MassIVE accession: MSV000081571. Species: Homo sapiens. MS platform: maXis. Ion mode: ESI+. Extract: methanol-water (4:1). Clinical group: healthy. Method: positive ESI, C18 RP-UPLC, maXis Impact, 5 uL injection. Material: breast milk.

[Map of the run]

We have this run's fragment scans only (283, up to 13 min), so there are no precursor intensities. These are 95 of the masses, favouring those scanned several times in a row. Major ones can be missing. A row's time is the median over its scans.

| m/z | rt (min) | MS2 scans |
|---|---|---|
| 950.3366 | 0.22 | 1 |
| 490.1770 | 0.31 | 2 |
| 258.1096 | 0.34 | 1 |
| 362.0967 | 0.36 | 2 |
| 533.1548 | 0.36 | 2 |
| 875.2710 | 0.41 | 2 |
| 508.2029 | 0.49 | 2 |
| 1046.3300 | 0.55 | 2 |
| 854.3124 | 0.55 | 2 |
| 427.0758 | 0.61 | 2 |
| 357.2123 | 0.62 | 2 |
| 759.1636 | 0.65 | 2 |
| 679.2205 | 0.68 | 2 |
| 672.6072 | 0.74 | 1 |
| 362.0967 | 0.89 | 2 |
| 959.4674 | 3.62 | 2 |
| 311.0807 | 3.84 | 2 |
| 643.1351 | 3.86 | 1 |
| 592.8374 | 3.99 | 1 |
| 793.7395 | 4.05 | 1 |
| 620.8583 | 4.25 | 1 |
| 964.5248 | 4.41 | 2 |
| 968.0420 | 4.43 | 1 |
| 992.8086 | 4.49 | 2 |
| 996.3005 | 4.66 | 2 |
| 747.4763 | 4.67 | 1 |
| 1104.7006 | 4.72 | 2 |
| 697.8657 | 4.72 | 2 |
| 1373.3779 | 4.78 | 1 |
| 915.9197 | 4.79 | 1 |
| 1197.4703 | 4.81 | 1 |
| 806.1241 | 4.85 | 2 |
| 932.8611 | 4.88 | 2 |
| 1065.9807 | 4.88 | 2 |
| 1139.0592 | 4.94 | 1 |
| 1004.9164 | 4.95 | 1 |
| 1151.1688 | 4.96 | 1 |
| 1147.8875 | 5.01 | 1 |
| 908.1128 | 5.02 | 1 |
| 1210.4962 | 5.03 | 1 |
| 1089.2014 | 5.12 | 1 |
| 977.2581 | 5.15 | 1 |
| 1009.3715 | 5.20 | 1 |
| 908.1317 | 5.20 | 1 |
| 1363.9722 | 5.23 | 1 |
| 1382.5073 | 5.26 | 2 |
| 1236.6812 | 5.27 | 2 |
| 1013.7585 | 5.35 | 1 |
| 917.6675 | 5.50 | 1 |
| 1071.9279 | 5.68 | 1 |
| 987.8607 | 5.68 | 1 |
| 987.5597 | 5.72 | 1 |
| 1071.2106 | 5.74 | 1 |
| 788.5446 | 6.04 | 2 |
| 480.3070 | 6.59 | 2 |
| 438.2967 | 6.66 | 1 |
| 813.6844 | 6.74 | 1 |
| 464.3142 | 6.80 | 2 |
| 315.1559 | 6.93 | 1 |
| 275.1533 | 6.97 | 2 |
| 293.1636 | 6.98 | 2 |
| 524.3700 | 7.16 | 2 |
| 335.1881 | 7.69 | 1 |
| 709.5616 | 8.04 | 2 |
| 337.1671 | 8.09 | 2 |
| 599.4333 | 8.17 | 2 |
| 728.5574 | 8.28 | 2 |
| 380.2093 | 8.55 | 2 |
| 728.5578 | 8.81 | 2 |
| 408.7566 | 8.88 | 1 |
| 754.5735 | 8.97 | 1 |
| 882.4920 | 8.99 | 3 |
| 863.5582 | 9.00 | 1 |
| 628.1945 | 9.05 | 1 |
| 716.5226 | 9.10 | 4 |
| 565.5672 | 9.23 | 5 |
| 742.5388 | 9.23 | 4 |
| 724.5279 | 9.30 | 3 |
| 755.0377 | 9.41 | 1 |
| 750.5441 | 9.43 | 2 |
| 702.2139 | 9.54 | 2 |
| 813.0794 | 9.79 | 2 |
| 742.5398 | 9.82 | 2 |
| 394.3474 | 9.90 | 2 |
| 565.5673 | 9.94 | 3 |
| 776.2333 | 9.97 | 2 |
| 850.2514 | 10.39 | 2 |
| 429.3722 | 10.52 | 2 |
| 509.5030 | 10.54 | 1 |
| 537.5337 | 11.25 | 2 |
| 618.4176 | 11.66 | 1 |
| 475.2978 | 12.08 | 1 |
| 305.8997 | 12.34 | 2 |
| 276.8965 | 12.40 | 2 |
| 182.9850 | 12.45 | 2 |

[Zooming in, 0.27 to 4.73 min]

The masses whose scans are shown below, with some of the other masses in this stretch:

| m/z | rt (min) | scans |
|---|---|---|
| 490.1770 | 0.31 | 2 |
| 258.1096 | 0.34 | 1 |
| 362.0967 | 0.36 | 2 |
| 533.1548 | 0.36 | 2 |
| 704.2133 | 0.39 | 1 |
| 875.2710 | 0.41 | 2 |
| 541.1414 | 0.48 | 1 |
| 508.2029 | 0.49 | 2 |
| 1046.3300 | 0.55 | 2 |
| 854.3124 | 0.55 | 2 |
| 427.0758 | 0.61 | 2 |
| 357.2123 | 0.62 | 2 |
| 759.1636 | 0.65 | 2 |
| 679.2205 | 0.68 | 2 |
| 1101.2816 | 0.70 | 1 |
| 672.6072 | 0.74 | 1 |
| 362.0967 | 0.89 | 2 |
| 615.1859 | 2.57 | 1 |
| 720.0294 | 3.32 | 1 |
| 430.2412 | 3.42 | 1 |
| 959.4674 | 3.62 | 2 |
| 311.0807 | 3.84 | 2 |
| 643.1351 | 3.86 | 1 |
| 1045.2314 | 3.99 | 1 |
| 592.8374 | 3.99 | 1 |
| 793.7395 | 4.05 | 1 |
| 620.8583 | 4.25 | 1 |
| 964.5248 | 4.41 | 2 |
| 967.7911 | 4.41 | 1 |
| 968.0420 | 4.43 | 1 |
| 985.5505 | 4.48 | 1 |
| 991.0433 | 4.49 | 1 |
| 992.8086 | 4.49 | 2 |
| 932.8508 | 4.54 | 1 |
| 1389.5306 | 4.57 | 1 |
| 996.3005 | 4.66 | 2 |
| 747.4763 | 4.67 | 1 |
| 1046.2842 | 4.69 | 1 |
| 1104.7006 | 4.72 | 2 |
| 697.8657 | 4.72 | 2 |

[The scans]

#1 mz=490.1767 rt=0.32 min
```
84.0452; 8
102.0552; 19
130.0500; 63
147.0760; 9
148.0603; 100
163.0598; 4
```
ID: Likely magnesium adduct ion: MgC17H30N4O11+. Estimated probability 0.56.

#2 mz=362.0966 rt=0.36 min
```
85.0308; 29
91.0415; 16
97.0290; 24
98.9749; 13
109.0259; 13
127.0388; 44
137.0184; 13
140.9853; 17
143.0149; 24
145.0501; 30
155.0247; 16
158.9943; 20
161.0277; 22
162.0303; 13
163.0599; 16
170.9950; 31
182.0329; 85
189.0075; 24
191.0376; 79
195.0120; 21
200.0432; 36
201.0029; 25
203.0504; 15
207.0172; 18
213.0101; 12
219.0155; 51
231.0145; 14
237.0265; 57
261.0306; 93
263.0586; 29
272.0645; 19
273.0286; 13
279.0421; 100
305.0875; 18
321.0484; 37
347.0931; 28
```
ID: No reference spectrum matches. Formula: undetermined. Precursor loses C6H10O5 to 200.0432, C6H12O6 to 182.0329. Small ions: 97.0290 C5H5O2+.

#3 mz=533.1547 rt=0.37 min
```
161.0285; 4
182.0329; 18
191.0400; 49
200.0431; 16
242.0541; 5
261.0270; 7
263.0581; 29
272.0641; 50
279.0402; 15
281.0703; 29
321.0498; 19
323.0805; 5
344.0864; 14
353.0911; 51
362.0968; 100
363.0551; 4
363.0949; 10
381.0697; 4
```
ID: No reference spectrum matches. Formula candidates: C20H29N4O11S+, score 0.15. Precursor loses C6H12O6 to 353.0911.

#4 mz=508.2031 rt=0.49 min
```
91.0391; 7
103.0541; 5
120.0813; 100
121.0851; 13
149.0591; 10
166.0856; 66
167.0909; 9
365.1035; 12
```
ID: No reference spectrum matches. Formula: undetermined. Small ions: 120.0813 C8H10N+, 91.0391 C3H7O3+.

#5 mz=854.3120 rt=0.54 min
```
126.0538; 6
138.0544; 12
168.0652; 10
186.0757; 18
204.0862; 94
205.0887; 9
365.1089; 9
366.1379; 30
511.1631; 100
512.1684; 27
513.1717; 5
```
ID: C32H56NO25+; most likely C32H55NO25 as [M+H]+. No structure assigned. Estimated probability 0.91. Class: Organooxygen compounds. This scan alone may not settle the call.
Peak assignments:
- 138.0544 C7H8NO2+
- 168.0652 C8H10NO3+
- 186.0757 C8H12NO4+
- 204.0862 C8H14NO5+
- 365.1089 C14H21O11+
- 366.1379 C14H24NO10+
- 511.1631 C20H31O15+
Ranked candidates for C32H55NO25 [M+H]+:
- CC(=O)NC1C(OC2C(CO)OC(OC3C(CO)OC(O)C(O)C3O)C(O)C2O)OC(CO)C(OC2OC(CO)C(O)C(O)C2O)C1OC1OC(C)C(O)C(O)C1O, p=0.05
- Glycan LNFP III, CC(=O)NC1C(OC2C(O)C(CO)OC(OC3C(CO)OC(O)C(O)C3O)C2O)OC(CO)C(OC2OC(CO)C(O)C(O)C2O)C1OC1OC(C)C(O)C(O)C1O, p=0.05
- Glycan LNFP I, CC(=O)NC1C(OC2C(O)C(CO)OC(OC3C(CO)OC(O)C(O)C3O)C2O)OC(CO)C(O)C1OC1OC(CO)C(O)C(O)C1OC1OC(C)C(O)C(O)C1O, p=0.04
- Lacto-N-fucopentaose-2, CC(=O)NC1C(OC2C(O)C(CO)OC(OC(C(O)CO)C(O)C(O)C=O)C2O)OC(CO)C(OC2OC(C)C(O)C(O)C2O)C1OC1OC(CO)C(O)C(O)C1O, p=0.04
- CC(=O)NC1C(OC2C(O)C(CO)OC(OC3C(CO)OC(O)C(O)C3O)C2O)OC(CO)C(OC2OC(C)C(O)C(O)C2O)C1OC1OC(CO)C(O)C(O)C1O, p=0.03
- other, p=0.79

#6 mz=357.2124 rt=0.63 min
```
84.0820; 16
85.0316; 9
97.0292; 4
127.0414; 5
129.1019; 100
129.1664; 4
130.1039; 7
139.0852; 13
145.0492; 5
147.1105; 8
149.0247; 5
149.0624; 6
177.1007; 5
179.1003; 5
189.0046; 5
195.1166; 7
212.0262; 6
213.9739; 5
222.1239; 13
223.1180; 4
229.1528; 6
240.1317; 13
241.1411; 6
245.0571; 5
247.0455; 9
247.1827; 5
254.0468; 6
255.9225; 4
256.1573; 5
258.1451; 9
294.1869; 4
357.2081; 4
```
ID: C16H29N4O5+; most likely C16H28N4O5 as [M+H]+. No structure assigned. This scan alone may not settle the call. Estimated probability 0.71.
Peak assignments:
- 97.0292 C5H5O2+
- 129.1019 C6H13N2O+
- 145.0492 C6H9O4+
- 222.1239 C11H16N3O2+
- 223.1180 C10H15N4O2+
- 258.1451 C11H20N3O4+

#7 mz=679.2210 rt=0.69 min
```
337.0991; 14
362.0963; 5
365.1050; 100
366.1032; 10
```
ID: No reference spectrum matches. Formula candidates: C27H39N2O18+, score 0.19.

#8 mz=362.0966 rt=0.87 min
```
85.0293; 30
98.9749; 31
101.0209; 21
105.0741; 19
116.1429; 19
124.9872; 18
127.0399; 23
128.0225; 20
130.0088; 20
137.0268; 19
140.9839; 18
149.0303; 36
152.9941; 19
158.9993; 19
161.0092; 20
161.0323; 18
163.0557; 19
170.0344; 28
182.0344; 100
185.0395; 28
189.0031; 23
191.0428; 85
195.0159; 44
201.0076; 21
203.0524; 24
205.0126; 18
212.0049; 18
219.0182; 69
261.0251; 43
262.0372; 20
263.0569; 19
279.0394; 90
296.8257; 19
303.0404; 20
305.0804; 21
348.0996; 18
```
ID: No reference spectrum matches. Formula: undetermined. Precursor loses C6H12O6 to 182.0344. Small ions: 116.1429 C7H18N+.

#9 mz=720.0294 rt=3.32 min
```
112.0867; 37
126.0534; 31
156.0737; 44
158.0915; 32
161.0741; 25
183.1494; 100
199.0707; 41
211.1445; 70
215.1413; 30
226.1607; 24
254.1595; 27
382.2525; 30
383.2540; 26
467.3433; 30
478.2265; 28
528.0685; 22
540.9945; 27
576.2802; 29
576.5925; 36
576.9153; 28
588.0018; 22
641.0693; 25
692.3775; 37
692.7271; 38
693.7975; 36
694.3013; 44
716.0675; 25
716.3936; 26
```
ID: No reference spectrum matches. Formula: undetermined. Small ions: 158.0915 C6H12N3O2+, 112.0867 C5H10N3+.

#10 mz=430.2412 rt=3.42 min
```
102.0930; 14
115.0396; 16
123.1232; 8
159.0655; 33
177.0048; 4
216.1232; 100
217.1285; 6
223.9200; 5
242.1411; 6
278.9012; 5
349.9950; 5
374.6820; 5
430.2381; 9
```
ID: Ion formula probably C21H36NO8+. This scan alone may not settle the call. Estimated probability 0.73.
Peak assignments:
- 115.0396 C5H7O3+
- 159.0655 C7H11O4+
- 216.1232 C10H18NO4+

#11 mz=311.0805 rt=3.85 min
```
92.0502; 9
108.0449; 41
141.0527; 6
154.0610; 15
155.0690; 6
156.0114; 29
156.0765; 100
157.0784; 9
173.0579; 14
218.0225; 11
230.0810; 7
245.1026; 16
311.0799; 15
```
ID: Likely Sulfadimethoxine, COc1cc(NS(=O)(=O)c2ccc(N)cc2)nc(OC)n1 (C12H14N4O4S, [M+H]+). Estimated probability 0.78. Class: Benzene and substituted derivatives.
Peak assignments:
- 92.0502 C6H6N+ (piece *c1ccc(N)cc1)
- 108.0449 C6H6NO+
- 154.0610 C6H8N3O2+ (piece *Nc1cc(OC)nc(OC)n1)
- 156.0114 C6H6NO2S+ (piece *S(=O)(=O)c1ccc(N)cc1)
- 156.0765 C6H10N3O2+ (piece *Nc1cc(OC)nc(OC)n1)
- 173.0579 C9H7N3O+•
- 218.0225 C6H8N3O4S+ (piece *S(=O)(=O)Nc1cc(OC)nc(OC)n1)
- 245.1026 C12H13N4O2+
- 311.0799 precursor
Ranked candidates for C12H14N4O4S [M+H]+:
- Sulfadimethoxine, COc1cc(NS(=O)(=O)c2ccc(N)cc2)nc(OC)n1, p=0.78
- sulphamoprine, COc1cc(OC)nc(NS(=O)(=O)c2ccc(N)cc2)n1, p=0.09
- Sulfadoxine, COc1ncnc(NS(=O)(=O)c2ccc(N)cc2)c1OC, p=0.05
- other, p=0.08

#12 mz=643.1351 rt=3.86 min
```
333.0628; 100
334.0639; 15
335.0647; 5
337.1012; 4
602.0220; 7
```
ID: Elutes with scan 11, and together they fit one molecule, C12H14N4O4S, as [M+H]+ there and [2M+Na]+ here. The ion is then C24H28N8NaO8S2+.

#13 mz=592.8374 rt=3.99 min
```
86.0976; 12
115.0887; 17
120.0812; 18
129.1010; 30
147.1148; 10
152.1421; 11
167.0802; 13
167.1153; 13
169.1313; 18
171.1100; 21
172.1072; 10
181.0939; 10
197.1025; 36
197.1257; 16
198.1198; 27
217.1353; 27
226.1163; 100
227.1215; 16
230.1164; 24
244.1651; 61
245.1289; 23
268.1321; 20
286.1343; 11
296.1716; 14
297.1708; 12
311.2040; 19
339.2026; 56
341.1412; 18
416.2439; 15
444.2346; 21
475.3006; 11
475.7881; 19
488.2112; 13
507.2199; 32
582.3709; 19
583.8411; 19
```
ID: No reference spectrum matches. Formula: undetermined. Small ions: 172.1072 C7H14N3O2+, 120.0812 C8H10N+.

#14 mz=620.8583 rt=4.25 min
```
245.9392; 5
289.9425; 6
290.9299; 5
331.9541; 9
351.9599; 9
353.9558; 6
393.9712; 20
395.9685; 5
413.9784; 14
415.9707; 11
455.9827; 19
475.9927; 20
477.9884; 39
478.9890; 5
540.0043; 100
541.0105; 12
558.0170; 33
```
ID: Reads as inorganic or metal-containing ion. Estimated probability 0.80.

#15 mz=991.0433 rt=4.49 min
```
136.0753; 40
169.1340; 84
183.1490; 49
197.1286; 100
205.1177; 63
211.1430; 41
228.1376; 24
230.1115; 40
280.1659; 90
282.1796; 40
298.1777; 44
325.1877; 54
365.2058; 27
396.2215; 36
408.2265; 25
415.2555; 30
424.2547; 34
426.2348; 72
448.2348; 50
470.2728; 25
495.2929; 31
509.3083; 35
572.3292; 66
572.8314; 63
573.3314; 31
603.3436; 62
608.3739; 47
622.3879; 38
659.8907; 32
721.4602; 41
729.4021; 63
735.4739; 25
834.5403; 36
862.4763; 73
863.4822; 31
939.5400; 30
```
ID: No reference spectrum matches. Formula: undetermined. Small ions: 169.1340 C9H17N2O+.

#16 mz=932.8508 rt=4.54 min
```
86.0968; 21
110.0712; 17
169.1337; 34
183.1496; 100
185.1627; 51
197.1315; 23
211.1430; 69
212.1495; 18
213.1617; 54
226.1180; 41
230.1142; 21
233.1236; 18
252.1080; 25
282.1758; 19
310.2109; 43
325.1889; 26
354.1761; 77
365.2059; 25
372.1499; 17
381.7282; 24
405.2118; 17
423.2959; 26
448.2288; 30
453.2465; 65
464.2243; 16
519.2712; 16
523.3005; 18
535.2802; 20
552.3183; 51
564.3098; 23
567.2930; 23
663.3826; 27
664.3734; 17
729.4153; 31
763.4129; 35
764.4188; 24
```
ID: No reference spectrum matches. Formula: undetermined. Small ions: 169.1337 C9H17N2O+, 110.0712 C5H8N3+, 86.0968 C5H12N+.

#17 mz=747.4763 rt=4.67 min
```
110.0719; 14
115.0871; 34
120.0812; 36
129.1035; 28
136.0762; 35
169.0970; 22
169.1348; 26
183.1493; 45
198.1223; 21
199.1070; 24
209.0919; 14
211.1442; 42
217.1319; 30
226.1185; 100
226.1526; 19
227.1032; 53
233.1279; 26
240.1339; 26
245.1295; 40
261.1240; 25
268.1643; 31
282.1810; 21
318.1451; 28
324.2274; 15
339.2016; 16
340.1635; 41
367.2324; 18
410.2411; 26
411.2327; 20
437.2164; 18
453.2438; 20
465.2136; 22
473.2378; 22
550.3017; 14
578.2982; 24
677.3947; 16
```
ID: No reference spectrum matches. Formula: undetermined. Small ions: 136.0762 C8H10NO+, 120.0812 C8H10N+, 115.0871 C5H11N2O+.

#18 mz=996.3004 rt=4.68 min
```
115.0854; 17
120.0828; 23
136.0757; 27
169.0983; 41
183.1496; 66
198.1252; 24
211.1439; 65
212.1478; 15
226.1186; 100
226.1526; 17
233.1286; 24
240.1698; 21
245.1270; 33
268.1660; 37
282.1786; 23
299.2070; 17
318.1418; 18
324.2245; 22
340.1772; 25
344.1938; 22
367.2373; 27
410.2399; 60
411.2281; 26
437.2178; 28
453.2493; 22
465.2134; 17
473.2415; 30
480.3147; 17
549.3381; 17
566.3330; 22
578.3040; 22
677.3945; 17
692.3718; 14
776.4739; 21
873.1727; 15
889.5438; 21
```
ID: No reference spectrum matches. Formula: undetermined. Small ions: 136.0757 C8H10NO+.

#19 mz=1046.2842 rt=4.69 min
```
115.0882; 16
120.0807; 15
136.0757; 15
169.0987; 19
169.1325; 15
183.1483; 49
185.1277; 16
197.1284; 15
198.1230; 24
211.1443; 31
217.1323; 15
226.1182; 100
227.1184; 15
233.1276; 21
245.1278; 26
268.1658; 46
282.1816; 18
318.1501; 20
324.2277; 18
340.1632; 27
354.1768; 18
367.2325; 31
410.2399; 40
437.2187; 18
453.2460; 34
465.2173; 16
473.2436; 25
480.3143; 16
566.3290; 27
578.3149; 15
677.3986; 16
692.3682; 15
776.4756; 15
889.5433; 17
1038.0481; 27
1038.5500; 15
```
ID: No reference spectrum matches. Formula: undetermined. Small ions: 136.0757 C8H10NO+, 120.0807 C8H10N+.

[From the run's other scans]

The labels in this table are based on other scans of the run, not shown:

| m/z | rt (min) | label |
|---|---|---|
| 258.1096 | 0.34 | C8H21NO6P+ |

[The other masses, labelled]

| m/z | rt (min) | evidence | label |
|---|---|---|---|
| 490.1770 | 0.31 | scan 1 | probably a magnesium adduct ion |
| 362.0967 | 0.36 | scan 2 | unknown |
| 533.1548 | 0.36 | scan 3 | unknown |
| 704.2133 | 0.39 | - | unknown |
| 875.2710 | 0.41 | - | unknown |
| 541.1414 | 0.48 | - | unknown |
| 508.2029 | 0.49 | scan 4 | unknown |
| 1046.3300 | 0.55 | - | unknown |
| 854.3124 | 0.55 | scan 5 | probably C32H55NO25 [M+H]+ |
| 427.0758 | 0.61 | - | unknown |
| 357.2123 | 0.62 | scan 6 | probably C16H28N4O5 [M+H]+ |
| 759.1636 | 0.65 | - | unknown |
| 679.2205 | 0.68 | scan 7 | unknown |
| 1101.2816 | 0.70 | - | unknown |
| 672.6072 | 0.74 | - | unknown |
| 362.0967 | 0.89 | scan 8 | unknown |
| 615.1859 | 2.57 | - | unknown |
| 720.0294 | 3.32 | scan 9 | unknown |
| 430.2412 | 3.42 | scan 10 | tentatively C21H36NO8+ |
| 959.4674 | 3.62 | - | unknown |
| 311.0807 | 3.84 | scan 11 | likely Sulfadimethoxine, C12H14N4O4S [M+H]+, often an added standard |
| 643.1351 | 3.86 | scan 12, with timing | probably [2M+Na]+ of the molecule that gives 311.0807 (likely Sulfadimethoxine), often an added standard |
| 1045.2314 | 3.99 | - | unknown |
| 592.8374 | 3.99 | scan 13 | unknown |
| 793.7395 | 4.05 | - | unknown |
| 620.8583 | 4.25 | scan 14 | probably an inorganic or metal-containing ion |
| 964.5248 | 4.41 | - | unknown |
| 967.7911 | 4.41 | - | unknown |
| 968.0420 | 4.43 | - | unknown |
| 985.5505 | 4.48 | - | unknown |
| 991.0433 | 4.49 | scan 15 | unknown |
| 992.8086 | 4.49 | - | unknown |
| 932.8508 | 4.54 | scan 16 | unknown |
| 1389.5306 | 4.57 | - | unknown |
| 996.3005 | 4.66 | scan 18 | unknown |
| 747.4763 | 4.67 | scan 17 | unknown |
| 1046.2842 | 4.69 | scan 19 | unknown |
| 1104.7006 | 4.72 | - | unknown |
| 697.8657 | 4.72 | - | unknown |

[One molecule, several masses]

- At 3.84 min, 2 masses probably come from one molecule, likely Sulfadimethoxine (C12H14N4O4S), often an added standard: 311.0807 [M+H]+ and 643.1351 [2M+Na]+.